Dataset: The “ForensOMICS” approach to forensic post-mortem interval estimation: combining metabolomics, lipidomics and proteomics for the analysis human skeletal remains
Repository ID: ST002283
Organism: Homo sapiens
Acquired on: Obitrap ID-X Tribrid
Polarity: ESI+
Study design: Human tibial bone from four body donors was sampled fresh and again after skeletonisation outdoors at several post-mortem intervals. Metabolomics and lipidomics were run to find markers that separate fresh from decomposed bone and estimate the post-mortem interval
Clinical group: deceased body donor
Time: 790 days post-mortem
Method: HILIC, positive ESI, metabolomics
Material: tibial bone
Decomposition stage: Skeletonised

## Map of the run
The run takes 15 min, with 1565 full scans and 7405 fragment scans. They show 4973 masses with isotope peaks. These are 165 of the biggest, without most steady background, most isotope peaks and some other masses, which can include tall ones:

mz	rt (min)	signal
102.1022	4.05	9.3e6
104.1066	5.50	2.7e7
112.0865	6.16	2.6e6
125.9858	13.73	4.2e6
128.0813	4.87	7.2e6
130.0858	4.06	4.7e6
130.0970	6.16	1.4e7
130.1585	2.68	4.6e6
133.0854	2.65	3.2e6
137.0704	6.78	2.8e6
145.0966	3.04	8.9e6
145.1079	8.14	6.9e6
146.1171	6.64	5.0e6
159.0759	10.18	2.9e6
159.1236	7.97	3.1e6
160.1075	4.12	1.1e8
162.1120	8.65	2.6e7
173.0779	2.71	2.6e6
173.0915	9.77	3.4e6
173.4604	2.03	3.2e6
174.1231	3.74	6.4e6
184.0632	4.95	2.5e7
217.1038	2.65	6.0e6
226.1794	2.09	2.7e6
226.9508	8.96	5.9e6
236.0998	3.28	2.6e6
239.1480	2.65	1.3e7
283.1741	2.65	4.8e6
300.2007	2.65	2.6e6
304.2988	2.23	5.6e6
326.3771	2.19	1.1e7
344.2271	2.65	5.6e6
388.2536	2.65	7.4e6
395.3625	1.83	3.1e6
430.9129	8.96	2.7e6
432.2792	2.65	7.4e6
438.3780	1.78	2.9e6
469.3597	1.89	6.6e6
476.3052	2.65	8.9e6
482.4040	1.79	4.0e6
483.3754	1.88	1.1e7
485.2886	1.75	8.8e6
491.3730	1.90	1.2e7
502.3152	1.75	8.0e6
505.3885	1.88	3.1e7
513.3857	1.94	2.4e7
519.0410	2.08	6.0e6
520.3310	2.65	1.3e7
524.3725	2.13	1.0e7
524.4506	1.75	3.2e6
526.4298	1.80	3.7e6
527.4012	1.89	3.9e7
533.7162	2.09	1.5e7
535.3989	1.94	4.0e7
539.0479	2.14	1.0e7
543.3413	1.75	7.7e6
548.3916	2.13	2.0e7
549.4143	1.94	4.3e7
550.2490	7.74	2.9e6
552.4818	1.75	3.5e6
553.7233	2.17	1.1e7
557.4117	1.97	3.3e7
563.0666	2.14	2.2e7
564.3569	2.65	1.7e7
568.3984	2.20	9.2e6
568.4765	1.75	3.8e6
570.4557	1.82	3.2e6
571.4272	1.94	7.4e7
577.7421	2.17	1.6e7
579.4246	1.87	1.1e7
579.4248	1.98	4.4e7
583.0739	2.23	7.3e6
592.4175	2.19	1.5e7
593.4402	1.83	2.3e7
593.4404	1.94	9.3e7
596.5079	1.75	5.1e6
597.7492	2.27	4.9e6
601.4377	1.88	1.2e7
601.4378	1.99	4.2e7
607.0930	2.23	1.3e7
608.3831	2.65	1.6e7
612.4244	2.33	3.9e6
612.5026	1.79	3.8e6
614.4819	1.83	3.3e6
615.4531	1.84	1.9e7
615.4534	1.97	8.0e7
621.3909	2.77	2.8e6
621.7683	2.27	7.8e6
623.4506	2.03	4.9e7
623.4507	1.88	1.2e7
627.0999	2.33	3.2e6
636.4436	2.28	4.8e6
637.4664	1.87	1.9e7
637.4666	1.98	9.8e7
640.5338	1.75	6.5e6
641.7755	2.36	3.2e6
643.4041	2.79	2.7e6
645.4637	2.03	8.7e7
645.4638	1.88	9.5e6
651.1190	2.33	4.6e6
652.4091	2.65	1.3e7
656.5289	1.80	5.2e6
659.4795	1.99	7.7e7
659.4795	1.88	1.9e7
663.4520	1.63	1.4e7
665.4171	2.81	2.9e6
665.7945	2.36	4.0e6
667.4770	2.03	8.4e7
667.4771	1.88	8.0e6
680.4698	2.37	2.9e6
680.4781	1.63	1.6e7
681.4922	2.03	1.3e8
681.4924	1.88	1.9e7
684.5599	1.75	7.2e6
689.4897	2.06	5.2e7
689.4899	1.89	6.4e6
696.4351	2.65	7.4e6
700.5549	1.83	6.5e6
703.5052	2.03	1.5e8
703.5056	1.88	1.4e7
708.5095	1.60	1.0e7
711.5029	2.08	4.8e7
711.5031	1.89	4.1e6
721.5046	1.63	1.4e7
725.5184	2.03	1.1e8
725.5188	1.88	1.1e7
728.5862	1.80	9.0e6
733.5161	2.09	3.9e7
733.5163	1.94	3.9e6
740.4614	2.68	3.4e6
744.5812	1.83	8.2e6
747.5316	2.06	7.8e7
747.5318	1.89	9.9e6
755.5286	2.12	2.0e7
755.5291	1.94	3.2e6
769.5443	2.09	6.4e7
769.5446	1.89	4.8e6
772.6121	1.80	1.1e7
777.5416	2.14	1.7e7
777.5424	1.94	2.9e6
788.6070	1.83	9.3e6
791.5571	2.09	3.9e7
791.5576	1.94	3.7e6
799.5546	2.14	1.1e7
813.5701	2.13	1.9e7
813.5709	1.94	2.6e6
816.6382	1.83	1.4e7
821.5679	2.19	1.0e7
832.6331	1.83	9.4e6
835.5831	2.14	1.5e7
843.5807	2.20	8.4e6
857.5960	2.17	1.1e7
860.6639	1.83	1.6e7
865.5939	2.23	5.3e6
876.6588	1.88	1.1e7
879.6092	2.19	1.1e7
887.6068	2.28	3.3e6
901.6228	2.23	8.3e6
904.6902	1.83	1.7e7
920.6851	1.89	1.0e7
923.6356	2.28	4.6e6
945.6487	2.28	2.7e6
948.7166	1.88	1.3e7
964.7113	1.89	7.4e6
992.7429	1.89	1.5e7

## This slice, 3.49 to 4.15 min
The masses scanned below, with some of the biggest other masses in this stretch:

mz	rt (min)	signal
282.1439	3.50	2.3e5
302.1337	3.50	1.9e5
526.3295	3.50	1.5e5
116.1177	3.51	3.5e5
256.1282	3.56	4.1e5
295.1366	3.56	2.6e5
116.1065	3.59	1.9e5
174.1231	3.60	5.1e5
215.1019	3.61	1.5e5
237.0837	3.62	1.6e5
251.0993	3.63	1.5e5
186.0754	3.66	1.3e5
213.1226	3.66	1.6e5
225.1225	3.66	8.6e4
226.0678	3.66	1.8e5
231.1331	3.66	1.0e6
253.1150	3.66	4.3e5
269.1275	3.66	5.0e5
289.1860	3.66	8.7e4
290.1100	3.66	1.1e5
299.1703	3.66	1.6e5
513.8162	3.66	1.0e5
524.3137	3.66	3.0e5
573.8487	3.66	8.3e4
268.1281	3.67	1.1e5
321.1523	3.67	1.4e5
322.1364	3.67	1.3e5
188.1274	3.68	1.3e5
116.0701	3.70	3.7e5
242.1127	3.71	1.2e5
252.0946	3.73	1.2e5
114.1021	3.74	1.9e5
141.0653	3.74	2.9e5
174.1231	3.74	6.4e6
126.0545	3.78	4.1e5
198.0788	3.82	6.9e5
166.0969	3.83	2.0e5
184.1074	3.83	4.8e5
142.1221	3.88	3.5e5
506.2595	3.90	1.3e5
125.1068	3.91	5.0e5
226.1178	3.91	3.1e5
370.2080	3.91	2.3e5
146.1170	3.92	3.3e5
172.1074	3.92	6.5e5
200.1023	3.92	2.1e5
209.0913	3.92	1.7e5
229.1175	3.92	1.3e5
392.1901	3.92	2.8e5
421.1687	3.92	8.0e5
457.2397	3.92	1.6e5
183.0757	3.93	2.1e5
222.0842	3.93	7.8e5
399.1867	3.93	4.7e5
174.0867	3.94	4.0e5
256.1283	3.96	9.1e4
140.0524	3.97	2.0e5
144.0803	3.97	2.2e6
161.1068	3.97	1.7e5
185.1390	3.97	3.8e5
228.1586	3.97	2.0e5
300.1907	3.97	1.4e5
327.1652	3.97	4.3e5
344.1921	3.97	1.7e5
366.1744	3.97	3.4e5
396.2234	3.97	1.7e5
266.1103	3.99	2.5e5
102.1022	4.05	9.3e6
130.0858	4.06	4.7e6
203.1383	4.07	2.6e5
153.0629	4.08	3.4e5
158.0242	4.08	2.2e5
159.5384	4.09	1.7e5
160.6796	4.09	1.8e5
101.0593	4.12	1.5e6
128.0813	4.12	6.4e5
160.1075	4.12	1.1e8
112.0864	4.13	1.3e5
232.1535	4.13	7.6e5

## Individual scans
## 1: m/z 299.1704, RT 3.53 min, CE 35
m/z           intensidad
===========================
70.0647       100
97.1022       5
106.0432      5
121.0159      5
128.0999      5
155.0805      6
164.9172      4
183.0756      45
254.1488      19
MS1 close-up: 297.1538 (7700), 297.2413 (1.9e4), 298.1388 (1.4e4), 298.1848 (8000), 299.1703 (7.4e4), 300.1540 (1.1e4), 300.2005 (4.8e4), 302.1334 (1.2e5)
Ion formula C13H23N4O4+; adduct and structure open. Estimated probability 0.98.
Fragment ions: 70.0647 C4H8N+ | 155.0805 C7H11N2O2+ | 183.0756 C8H11N2O3+ | 254.1488 C12H20N3O3+ (loss of CH3NO)

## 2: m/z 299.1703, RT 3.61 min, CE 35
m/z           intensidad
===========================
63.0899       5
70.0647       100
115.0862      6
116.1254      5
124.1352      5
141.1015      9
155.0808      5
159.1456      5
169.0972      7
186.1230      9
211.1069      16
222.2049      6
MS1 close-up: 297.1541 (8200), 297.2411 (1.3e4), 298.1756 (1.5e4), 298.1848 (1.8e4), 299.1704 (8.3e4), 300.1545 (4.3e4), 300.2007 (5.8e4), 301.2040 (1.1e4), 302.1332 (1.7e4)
Ion C13H23N4O4+, likely [M+H]+ of C13H22N4O4; structure open. Estimated probability 0.98. Likely class: Polypeptides.
Fragment ions: 70.0647 C4H8N+ | 115.0862 C5H11N2O+ | 141.1015 C7H13N2O+ | 155.0808 C7H11N2O2+ | 169.0972 C8H13N2O2+ | 186.1230 C8H16N3O2+ | 211.1069 C10H15N2O3+ (loss of C3H8N2O)
Chance of each structure for C13H22N4O4 [M+H]+: CC(=O)NC(C)C(=O)N1CCCC1C(=O)NC(C)C(N)=O (30%) | CC(=O)NC(C)C(=O)NC(C)C(=O)N1CCCC1C(N)=O (in silico) (6%) | something else (64%)

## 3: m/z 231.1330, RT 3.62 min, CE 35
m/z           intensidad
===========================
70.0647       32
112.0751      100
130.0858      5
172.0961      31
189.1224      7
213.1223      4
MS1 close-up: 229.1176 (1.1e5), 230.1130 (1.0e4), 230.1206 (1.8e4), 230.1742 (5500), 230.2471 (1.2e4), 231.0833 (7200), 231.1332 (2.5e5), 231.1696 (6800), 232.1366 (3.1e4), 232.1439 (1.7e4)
Ion C10H19N2O4+, likely [M+H]+ of C10H18N2O4; structure open. Estimated probability 0.95. Likely class: Carboxylic acids and derivatives.
Fragment ions: 70.0647 C4H8N+ | 112.0751 C6H10NO+ | 130.0858 C6H12NO2+ | 172.0961 C8H14NO3+ (loss of C2H5NO) | 189.1224 C8H17N2O3+ (loss of C2H2O) | 213.1223 C10H17N2O3+ (loss of H2O)

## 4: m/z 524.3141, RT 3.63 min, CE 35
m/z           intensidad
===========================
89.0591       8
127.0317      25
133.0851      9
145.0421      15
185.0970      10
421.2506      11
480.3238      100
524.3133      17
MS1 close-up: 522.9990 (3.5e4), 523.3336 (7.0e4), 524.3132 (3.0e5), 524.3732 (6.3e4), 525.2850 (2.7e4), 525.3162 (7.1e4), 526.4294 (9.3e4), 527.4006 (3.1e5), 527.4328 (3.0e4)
Losses from the precursor: CO2 to 480.3238.

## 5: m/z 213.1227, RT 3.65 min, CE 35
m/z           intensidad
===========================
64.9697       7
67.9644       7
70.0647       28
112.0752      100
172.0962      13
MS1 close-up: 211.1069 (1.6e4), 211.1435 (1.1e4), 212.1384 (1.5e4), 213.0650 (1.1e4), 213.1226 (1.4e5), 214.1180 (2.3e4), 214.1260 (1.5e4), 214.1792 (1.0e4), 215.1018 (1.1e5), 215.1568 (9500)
Elutes with scan 3, and together they fit one molecule, C10H18N2O4, as [M+H]+ there and [M+H-H2O]+ here. So this ion is probably C10H17N2O3+.
Fragment ions: 70.0647 C4H8N+ | 112.0752 C6H10NO+ | 172.0962 C8H14NO3+ (loss of C2H3N)

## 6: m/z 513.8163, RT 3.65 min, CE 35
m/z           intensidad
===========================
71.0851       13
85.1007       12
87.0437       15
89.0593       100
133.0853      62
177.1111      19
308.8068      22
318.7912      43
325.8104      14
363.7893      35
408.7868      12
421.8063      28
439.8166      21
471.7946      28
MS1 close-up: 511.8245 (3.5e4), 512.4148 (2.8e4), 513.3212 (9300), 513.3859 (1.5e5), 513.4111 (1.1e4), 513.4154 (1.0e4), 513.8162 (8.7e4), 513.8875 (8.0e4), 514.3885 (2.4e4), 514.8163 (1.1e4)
Reads as inorganic or metal-containing ion. Estimated probability 0.80. The spectrum may be mixed.

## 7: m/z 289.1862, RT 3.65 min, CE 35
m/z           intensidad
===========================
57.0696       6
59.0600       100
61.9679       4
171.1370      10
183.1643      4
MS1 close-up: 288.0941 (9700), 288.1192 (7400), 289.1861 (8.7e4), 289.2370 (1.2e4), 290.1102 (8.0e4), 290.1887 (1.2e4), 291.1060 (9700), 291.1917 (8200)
Tentative composition C12H25N4O4+. Estimated probability 0.54.
Fragment ions: 57.0696 C4H9+ | 59.0600 C2H7N2+ | 171.1370 C10H19O2+

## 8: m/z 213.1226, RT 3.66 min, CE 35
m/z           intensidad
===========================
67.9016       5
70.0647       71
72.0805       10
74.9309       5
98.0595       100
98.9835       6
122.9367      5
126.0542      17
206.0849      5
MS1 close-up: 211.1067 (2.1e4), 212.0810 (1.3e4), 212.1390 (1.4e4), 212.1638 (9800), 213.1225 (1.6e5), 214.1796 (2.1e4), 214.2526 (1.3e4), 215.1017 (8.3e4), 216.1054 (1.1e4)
Comes out with scan 3, and together they fit one molecule, C10H18N2O4, as [M+H]+ there and [M+H-H2O]+ here. The ion is then C10H17N2O3+.
Fragment ions: 70.0647 C4H8N+ | 72.0805 C4H10N+ | 98.0595 C5H8NO+ | 126.0542 C6H8NO2+ (loss of C4H9NO)
Chance of each structure for C10H16N2O3 [M+H]+: 2-(morpholine-4-carbonyl)pyrrolidine-1-carbaldehyde, O=CN1CCCC1C(=O)N1CCOCC1 (31%) | something else (69%)

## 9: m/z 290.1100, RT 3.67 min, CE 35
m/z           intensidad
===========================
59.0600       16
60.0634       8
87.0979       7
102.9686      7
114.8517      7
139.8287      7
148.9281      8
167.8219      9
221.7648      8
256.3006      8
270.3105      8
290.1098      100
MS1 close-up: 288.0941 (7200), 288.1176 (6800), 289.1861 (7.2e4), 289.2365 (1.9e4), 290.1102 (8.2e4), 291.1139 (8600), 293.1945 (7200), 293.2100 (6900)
Ion formula C12H17N3NaO4+; adduct and structure open. This ion alone may not settle the call.

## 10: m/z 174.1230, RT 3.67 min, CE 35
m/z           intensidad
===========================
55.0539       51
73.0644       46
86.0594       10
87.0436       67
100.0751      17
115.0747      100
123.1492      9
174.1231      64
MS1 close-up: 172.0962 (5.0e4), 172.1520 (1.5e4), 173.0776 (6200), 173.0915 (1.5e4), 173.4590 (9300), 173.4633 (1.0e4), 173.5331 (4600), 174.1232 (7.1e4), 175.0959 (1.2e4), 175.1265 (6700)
Ion C7H16N3O2+, likely [M+H]+ of C7H15N3O2; structure open. Estimated probability 0.95.
Fragment ions: 55.0539 C4H7+ | 73.0644 C4H9O+ | 86.0594 C4H8NO+ (loss of C3H8N2O) | 87.0436 C4H7O2+ (loss of C3H9N3) | 100.0751 C5H10NO+ (loss of C2H6N2O) | 115.0747 C6H11O2+ (loss of CH5N3) | 174.1231 precursor

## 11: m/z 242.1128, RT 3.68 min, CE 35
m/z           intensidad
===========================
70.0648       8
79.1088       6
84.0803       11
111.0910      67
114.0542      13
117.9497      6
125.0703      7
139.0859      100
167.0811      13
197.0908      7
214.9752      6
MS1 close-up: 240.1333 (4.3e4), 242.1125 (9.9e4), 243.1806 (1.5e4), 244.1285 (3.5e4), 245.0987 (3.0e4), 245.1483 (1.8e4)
Ion C10H16N3O4+, likely [M+H]+ of C10H15N3O4; structure open. Estimated probability 0.75. Likely class: Carboxylic acids and derivatives.
Fragment ions: 70.0648 C4H8N+ | 84.0803 C5H10N+ | 111.0910 C6H11N2+ | 114.0542 C5H8NO2+ | 125.0703 C6H9N2O+ | 139.0859 C7H11N2O+ | 167.0811 C8H11N2O2+ (loss of C2H5NO2) | 197.0908 C9H13N2O3+ (loss of CH3NO)

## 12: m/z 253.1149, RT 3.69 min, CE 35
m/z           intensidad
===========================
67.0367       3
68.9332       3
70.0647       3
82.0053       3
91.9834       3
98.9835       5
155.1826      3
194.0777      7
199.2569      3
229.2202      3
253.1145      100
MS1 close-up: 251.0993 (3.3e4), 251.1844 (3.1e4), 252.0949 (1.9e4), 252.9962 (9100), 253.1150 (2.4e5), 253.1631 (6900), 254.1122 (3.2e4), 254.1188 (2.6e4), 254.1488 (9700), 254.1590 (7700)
Comes out with scan 3, and together they fit one molecule, C10H18N2O4, as [M+H]+ there and [M+Na]+ here. The ion is then C10H18N2NaO4+.
Fragment ions: 70.0647 C4H8N+ | 82.0053 C4H2O2+• | 194.0777 C8H13NNaO3+ (loss of C2H5NO) | 253.1145 precursor

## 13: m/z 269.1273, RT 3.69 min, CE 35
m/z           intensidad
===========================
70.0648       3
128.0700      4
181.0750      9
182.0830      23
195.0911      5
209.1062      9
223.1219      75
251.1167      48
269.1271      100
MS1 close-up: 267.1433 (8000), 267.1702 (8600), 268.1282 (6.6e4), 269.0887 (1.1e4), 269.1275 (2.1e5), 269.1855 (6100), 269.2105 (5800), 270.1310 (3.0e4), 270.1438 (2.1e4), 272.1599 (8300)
Ion C16H17N2O2+, likely [M+H]+ of C16H16N2O2; structure open. Estimated probability 0.99.
Fragment ions: 70.0648 C4H8N+ | 128.0700 C6H10NO2+ | 181.0750 C12H9N2+ (loss of C4H8O2) | 182.0830 C12H10N2+• | 195.0911 C13H11N2+ (loss of C3H6O2) | 209.1062 C14H13N2+ (loss of C2H4O2) | 223.1219 C15H15N2+ (loss of CH2O2) | 251.1167 C16H15N2O+ (loss of H2O) | 269.1271 precursor
Chance of each structure for C16H16N2O2 [M+H]+: O=C(O)CCCCc1nccc2c1[nH]c1ccccc12 (in silico) (12%) | CC(CC(=O)O)Cc1nccc2c1[nH]c1ccccc12 (in silico) (6%) | something else (82%)

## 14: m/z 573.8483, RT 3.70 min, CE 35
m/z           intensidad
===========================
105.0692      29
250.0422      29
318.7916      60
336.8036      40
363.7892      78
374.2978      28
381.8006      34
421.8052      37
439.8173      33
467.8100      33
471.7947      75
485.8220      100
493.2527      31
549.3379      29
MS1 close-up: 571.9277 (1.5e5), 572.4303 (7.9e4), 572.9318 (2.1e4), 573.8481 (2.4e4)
Reads as inorganic or metal-containing ion. Estimated probability 0.65.

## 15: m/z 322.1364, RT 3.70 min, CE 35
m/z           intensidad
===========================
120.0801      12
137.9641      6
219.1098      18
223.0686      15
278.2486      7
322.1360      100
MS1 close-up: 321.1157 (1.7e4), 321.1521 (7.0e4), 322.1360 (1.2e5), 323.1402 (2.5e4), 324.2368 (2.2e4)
Tentative composition C13H21N3NaO5+. Estimated probability 0.71.
Fragment ions: 120.0801 C8H10N+ | 219.1098 C10H16N2NaO2+ | 223.0686 C8H12N2NaO4+ (loss of C5H9NO) | 322.1360 precursor

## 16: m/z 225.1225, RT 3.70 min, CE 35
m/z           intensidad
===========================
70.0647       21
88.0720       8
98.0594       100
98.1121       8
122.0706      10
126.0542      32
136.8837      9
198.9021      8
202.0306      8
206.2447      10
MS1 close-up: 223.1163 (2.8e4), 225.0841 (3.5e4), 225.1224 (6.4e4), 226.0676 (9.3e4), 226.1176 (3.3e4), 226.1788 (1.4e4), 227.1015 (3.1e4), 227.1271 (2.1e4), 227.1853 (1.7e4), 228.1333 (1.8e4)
Ion C11H17N2O3+, likely [M+H]+ of C11H16N2O3; structure open. This scan alone may not settle the call. Estimated probability 0.77.
Fragment ions: 70.0647 C4H8N+ | 98.0594 C5H8NO+ | 126.0542 C6H8NO2+ (loss of C5H9NO)
Chance of each structure for C11H16N2O3 [M+H]+: 1-[2-(2-oxopyrrolidin-1-yl)acetyl]piperidin-4-one, O=C1CCN(C(=O)CN2CCCC2=O)CC1 (12%) | something else (88%)

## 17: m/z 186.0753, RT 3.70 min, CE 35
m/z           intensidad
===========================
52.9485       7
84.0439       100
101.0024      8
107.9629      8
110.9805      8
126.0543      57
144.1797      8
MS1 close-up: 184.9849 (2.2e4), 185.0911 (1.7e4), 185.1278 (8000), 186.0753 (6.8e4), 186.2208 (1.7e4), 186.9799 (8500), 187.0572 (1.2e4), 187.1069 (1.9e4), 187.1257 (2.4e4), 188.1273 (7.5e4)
Ion formula C8H12NO4+; adduct and structure open. Estimated probability 0.97.
Fragment ions: 84.0439 C4H6NO+ | 126.0543 C6H8NO2+ (loss of C2H4O2)
Chance of each structure for C8H11NO4 [M+H]+: [(2S)-1-acetyl-5-oxopyrrolidin-2-yl] acetate, CC(=O)OC1CCC(=O)N1C(C)=O (11%) | something else (89%)

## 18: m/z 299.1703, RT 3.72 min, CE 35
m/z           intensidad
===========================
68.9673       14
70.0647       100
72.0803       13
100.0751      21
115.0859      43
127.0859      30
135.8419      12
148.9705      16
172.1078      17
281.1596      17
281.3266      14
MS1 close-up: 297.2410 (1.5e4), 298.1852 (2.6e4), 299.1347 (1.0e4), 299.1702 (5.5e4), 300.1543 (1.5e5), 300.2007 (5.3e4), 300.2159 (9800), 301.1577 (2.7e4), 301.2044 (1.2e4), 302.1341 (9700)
Ion C13H23N4O4+, likely [M+H]+ of C13H22N4O4; structure open. Estimated probability 0.93.
Fragment ions: 70.0647 C4H8N+ | 72.0803 C4H10N+ | 100.0751 C5H10NO+ | 115.0859 C5H11N2O+ | 127.0859 C6H11N2O+ | 172.1078 C7H14N3O2+ | 281.1596 C13H21N4O3+ (loss of H2O)
Chance of each structure for C13H22N4O4 [M+H]+: CC(C)C(NC=O)C(=O)NCC(=O)N1CCCC1C(N)=O (in silico) (13%) | something else (87%)

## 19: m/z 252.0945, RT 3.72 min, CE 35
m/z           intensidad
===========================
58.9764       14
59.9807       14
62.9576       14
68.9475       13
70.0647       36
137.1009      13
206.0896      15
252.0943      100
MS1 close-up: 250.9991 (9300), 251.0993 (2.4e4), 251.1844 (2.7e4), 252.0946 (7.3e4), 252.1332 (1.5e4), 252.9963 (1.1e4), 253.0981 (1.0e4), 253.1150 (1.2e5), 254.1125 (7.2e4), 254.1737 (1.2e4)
Ion formula C9H15N3NaO4+; adduct and structure open. This ion alone may not settle the call.

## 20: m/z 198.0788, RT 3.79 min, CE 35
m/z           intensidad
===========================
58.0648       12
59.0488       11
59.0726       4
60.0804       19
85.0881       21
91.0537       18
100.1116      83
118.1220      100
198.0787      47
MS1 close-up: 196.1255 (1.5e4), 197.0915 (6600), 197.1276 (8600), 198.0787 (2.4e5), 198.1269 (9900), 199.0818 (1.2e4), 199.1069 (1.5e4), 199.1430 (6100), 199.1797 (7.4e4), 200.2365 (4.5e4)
Tentative composition C6H16NO4S+. Estimated probability 0.83. Likely class: Organic sulfuric acids and derivatives.
Fragment ions: 58.0648 C3H8N+ | 59.0488 C3H7O+ | 60.0804 C3H10N+ | 100.1116 C6H14N+ (loss of H2O4S) | 118.1220 C6H16NO+ (loss of SO3) | 198.0787 precursor

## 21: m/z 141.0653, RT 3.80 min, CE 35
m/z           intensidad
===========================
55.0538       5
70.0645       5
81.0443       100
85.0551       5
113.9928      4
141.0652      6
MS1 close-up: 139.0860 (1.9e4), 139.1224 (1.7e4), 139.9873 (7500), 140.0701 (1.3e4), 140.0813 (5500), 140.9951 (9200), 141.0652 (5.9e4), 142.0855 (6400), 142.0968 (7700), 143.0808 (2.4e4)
Ion C6H9N2O2+, likely [M+H]+ of C6H8N2O2; structure open. Estimated probability 0.91.
Fragment ions: 55.0538 C4H7+ (loss of C2H2N2O2) | 70.0645 C4H8N+ (loss of C2HNO2) | 81.0443 C4H5N2+ (loss of C2H4O2) | 141.0652 precursor
Chance of each structure for C6H8N2O2 [M+H]+: CC(=O)OCn1cccn1 (in silico) (7%) | imidazole propionate, O=C(O)CCc1c[nH]cn1 (5%) | something else (88%)

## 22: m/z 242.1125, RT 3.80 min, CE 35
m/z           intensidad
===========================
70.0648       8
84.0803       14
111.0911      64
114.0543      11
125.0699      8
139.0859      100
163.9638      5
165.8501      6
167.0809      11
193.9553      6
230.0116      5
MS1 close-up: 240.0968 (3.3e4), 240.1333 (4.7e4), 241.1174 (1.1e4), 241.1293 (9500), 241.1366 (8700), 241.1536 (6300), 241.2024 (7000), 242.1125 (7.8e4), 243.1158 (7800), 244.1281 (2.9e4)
Ion C10H16N3O4+, likely [M+H]+ of C10H15N3O4; structure open. Estimated probability 0.76. Likely class: Carboxylic acids and derivatives.
Fragment ions: 70.0648 C4H8N+ | 84.0803 C5H10N+ | 111.0911 C6H11N2+ | 114.0543 C5H8NO2+ | 125.0699 C6H9N2O+ | 139.0859 C7H11N2O+ | 167.0809 C8H11N2O2+ (loss of C2H5NO2)

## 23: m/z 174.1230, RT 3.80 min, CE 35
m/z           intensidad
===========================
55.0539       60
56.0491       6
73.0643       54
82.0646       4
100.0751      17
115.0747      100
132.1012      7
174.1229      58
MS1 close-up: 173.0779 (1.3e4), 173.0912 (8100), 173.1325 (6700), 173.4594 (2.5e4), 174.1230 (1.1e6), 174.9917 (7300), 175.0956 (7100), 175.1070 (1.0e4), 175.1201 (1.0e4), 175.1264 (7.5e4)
Ion C7H16N3O2+, likely [M+H]+ of C7H15N3O2; structure open. Estimated probability 0.99.
Fragment ions: 55.0539 C4H7+ | 56.0491 C3H6N+ | 73.0643 C4H9O+ | 82.0646 C5H8N+ (loss of C2H8N2O2) | 100.0751 C5H10NO+ (loss of C2H6N2O) | 115.0747 C6H11O2+ (loss of CH5N3) | 132.1012 C6H14NO2+ (loss of CH2N2) | 174.1229 precursor

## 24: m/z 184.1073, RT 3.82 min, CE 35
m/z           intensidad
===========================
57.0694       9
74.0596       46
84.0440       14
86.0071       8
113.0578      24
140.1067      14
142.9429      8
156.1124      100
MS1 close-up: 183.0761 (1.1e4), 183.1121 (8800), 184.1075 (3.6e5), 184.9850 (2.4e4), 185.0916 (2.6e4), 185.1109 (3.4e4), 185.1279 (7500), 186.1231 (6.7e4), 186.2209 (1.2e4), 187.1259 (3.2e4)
Ion formula C8H14N3O2+; adduct and structure open. Estimated probability 0.97.
Fragment ions: 57.0694 C4H9+ | 74.0596 C3H8NO+ | 84.0440 C4H6NO+ | 156.1124 C7H14N3O+ (loss of CO)

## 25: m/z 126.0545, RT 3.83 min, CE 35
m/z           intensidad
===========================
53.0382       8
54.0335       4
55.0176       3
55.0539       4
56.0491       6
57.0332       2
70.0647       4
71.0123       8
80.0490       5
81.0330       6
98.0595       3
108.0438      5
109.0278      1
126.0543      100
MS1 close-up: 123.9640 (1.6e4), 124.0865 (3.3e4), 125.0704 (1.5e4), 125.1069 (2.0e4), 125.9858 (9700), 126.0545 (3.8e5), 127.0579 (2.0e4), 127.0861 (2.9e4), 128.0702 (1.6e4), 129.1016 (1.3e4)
Ion formula C6H8NO2+; adduct and structure open. Estimated probability 1.00.
Fragment ions: 53.0382 C4H5+ (loss of C2H3NO2) | 54.0335 C3H4N+ (loss of C3H4O2) | 55.0176 C3H3O+ (loss of C3H5NO) | 55.0539 C4H7+ (loss of C2HNO2) | 56.0491 C3H6N+ (loss of C3H2O2) | 57.0332 C3H5O+ (loss of C3H3NO) | 70.0647 C4H8N+ (loss of C2O2) | 71.0123 C3H3O2+ (loss of C3H5N) | 80.0490 C5H6N+ (loss of CH2O2) | 81.0330 C5H5O+ (loss of CH3NO) | 98.0595 C5H8NO+ (loss of CO) | 108.0438 C6H6NO+ (loss of H2O) | 109.0278 C6H5O2+ (loss of NH3) | 126.0543 precursor

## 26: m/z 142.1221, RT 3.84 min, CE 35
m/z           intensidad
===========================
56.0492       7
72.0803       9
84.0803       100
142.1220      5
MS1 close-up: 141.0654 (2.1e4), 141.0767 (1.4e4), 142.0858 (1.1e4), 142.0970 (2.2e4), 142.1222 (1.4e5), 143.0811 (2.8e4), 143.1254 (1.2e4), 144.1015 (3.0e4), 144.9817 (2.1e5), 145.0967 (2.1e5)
Ion formula C8H16NO+; adduct and structure open. Estimated probability 1.00.
Fragment ions: 56.0492 C3H6N+ (loss of C5H10O) | 72.0803 C4H10N+ (loss of C4H6O) | 84.0803 C5H10N+ (loss of C3H6O) | 142.1220 precursor

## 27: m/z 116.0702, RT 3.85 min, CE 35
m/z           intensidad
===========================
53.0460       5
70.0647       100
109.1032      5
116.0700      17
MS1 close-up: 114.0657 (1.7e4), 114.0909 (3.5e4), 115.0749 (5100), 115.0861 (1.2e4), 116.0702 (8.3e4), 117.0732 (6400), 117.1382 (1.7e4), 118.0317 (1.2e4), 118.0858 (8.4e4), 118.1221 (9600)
Ion formula C5H10NO2+; adduct and structure open. Estimated probability 1.00. Likely class: Carboxylic acids and derivatives. May be an in-source fragment.
Fragment ions: 70.0647 C4H8N+ (loss of CH2O2) | 116.0700 precursor

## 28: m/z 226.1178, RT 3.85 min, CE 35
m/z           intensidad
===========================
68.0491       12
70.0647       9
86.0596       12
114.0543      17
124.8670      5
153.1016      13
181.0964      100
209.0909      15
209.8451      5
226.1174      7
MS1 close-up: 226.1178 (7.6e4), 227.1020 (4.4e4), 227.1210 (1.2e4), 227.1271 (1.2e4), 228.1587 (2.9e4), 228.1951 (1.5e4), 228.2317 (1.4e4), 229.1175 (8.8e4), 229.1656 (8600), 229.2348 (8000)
Ion formula C10H16N3O3+; adduct and structure open. Estimated probability 1.00.
Fragment ions: 68.0491 C4H6N+ | 70.0647 C4H8N+ | 86.0596 C4H8NO+ | 114.0543 C5H8NO2+ | 153.1016 C8H13N2O+ (loss of C2H3NO2) | 181.0964 C9H13N2O2+ (loss of CH3NO) | 209.0909 C10H13N2O3+ (loss of NH3) | 226.1174 precursor

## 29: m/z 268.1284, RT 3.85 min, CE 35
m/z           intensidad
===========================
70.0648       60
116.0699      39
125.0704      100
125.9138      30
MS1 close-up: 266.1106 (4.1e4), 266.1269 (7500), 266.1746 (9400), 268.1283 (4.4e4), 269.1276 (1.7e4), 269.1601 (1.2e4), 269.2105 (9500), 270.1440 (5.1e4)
Ion C12H18N3O4+, likely [M+H]+ of C12H17N3O4; structure open. Estimated probability 0.98. Likely class: Carboxylic acids and derivatives.
Fragment ions: 70.0648 C4H8N+ | 116.0699 C5H10NO2+ | 125.0704 C6H9N2O+

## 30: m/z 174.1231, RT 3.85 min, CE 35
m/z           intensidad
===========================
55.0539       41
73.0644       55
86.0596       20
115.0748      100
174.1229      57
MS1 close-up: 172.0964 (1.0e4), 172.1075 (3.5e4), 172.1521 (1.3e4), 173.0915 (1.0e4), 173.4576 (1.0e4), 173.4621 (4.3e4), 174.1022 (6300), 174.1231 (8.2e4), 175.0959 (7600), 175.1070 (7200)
Ion formula C7H16N3O2+; adduct and structure open. Estimated probability 0.98.
Fragment ions: 55.0539 C4H7+ | 73.0644 C4H9O+ | 86.0596 C4H8NO+ (loss of C3H8N2O) | 115.0748 C6H11O2+ (loss of CH5N3) | 174.1229 precursor

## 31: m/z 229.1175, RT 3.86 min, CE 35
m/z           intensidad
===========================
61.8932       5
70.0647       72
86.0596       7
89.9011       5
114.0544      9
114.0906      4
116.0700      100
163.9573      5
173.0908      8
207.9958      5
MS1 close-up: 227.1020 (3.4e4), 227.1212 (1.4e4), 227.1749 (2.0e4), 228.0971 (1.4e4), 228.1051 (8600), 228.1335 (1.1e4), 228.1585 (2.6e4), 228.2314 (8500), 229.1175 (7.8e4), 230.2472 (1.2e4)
Ion C10H17N2O4+, likely [M+H]+ of C10H16N2O4; structure open. Estimated probability 0.99. Likely class: Carboxylic acids and derivatives.
Fragment ions: 70.0647 C4H8N+ | 86.0596 C4H8NO+ | 114.0544 C5H8NO2+ | 114.0906 C6H12NO+ | 116.0700 C5H10NO2+ | 173.0908 C7H13N2O3+ (loss of C3H4O)
Chance of each structure for C10H16N2O4 [M+H]+: 1-[2-(propanoylamino)acetyl]pyrrolidine-2-carboxylic acid, CCC(=O)NCC(=O)N1CCCC1C(=O)O (in silico) (22%) | something else (78%)

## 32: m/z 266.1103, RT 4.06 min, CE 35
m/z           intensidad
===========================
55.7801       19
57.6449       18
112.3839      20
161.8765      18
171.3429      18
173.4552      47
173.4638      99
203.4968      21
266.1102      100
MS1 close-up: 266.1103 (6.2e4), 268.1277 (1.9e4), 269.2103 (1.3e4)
Ion formula C10H17N3NaO4+; adduct and structure open. This ion alone may not settle the call. Much of the strong signal is not assigned to this ion.

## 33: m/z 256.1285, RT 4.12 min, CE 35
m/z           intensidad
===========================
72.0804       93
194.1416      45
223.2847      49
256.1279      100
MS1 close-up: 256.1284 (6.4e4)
Tentative composition C11H18N3O4+. This ion alone may not settle the call.

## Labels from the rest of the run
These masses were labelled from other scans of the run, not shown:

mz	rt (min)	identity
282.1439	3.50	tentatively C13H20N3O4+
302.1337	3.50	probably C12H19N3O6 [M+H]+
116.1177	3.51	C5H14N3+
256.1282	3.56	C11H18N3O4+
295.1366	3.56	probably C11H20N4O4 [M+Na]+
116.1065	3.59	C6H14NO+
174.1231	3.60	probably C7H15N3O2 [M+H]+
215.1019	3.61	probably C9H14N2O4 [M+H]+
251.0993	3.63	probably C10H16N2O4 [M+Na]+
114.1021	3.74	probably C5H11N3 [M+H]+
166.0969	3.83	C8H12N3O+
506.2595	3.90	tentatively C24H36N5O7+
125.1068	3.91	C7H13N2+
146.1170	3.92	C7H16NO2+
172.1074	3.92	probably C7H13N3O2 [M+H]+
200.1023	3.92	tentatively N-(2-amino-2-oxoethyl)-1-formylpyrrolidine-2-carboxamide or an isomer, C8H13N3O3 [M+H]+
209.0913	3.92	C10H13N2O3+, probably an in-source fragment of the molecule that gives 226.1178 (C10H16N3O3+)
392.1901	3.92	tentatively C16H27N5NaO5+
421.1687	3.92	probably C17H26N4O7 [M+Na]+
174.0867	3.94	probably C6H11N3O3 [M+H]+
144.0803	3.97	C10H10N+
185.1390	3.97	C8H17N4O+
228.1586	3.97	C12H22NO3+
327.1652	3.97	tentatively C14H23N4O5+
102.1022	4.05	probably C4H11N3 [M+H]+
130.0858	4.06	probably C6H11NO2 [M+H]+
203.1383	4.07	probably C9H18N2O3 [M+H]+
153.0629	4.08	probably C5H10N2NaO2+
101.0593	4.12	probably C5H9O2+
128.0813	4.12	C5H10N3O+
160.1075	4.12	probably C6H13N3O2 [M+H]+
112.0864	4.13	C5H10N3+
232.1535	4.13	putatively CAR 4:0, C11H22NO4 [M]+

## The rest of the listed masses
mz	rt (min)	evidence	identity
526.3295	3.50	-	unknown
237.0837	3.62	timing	probably [M+Na]+ of the molecule that gives 215.1019 (C9H14N2O4)
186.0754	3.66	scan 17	C8H12NO4+
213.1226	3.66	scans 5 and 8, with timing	probably [M+H-H2O]+ of the molecule that gives 231.1331 (C10H18N2O4)
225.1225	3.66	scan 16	probably C11H16N2O3 [M+H]+
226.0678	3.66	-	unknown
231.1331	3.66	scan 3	probably C10H18N2O4 [M+H]+
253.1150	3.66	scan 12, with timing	probably [M+Na]+ of the molecule that gives 231.1331 (C10H18N2O4)
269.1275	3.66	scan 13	probably C16H16N2O2 [M+H]+
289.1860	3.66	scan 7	tentatively C12H25N4O4+
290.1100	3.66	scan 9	probably C12H17N3NaO4+
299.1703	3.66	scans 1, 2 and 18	probably C13H22N4O4 [M+H]+
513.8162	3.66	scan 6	probably an inorganic or metal-containing ion
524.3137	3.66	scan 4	unknown
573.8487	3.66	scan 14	probably an inorganic or metal-containing ion
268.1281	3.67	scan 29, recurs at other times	probably C12H17N3O4 [M+H]+ (perhaps background, or a peak's tail)
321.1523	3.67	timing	probably [M+Na]+ of the molecule that gives 299.1703 (C13H22N4O4)
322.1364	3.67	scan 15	tentatively C13H21N3NaO5+
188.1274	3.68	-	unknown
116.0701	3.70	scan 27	C5H10NO2+
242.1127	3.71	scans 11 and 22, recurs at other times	probably C10H15N3O4 [M+H]+ (perhaps background, or a peak's tail)
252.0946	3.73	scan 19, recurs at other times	probably C9H15N3NaO4+ (perhaps background, or a peak's tail)
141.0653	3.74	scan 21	probably C6H8N2O2 [M+H]+
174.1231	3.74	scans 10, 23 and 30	probably C7H15N3O2 [M+H]+
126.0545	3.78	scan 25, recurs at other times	C6H8NO2+ (perhaps background, or a peak's tail)
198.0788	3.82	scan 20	tentatively C6H16NO4S+
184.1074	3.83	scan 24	C8H14N3O2+
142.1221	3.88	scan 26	C8H16NO+
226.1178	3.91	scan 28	C10H16N3O3+
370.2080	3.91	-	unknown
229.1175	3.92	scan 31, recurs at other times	probably C10H16N2O4 [M+H]+ (perhaps background, or a peak's tail)
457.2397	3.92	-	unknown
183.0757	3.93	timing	probably [M+H-NH3]+ of the molecule that gives 200.1023 (C8H13N3O3)
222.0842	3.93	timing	probably [M+Na]+ of the molecule that gives 200.1023 (C8H13N3O3)
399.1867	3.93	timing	probably [M+H]+ of the molecule that gives 421.1687 (C17H26N4O7)
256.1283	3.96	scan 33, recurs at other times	tentatively C11H18N3O4+ (perhaps background, or a peak's tail)
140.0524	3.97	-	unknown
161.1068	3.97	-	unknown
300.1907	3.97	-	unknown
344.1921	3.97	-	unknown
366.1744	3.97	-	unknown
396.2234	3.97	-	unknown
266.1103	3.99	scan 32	probably C10H17N3NaO4+ (the spectrum may be mixed)
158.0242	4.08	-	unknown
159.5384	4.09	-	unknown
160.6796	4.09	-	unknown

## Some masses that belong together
- At 3.61 min, 2 masses probably come from one molecule, C9H14N2O4: 215.1019 [M+H]+ and 237.0837 [M+Na]+.
- At 3.66 min, 3 masses probably come from one molecule, C10H18N2O4: 231.1331 [M+H]+, 253.1150 [M+Na]+ and 213.1226 [M+H-H2O]+.
- At 3.66 min, 2 masses probably come from one molecule, C13H22N4O4: 299.1703 [M+H]+ and 321.1523 [M+Na]+.
- At 3.92 min, 3 masses probably come from one molecule, tentatively N-(2-amino-2-oxoethyl)-1-formylpyrrolidine-2-carboxamide or an isomer (C8H13N3O3): 200.1023 [M+H]+, 222.0842 [M+Na]+ and 183.0757 [M+H-NH3]+.
- At 3.92 min, 2 masses probably come from one molecule, C17H26N4O7: 421.1687 [M+Na]+ and 399.1867 [M+H]+.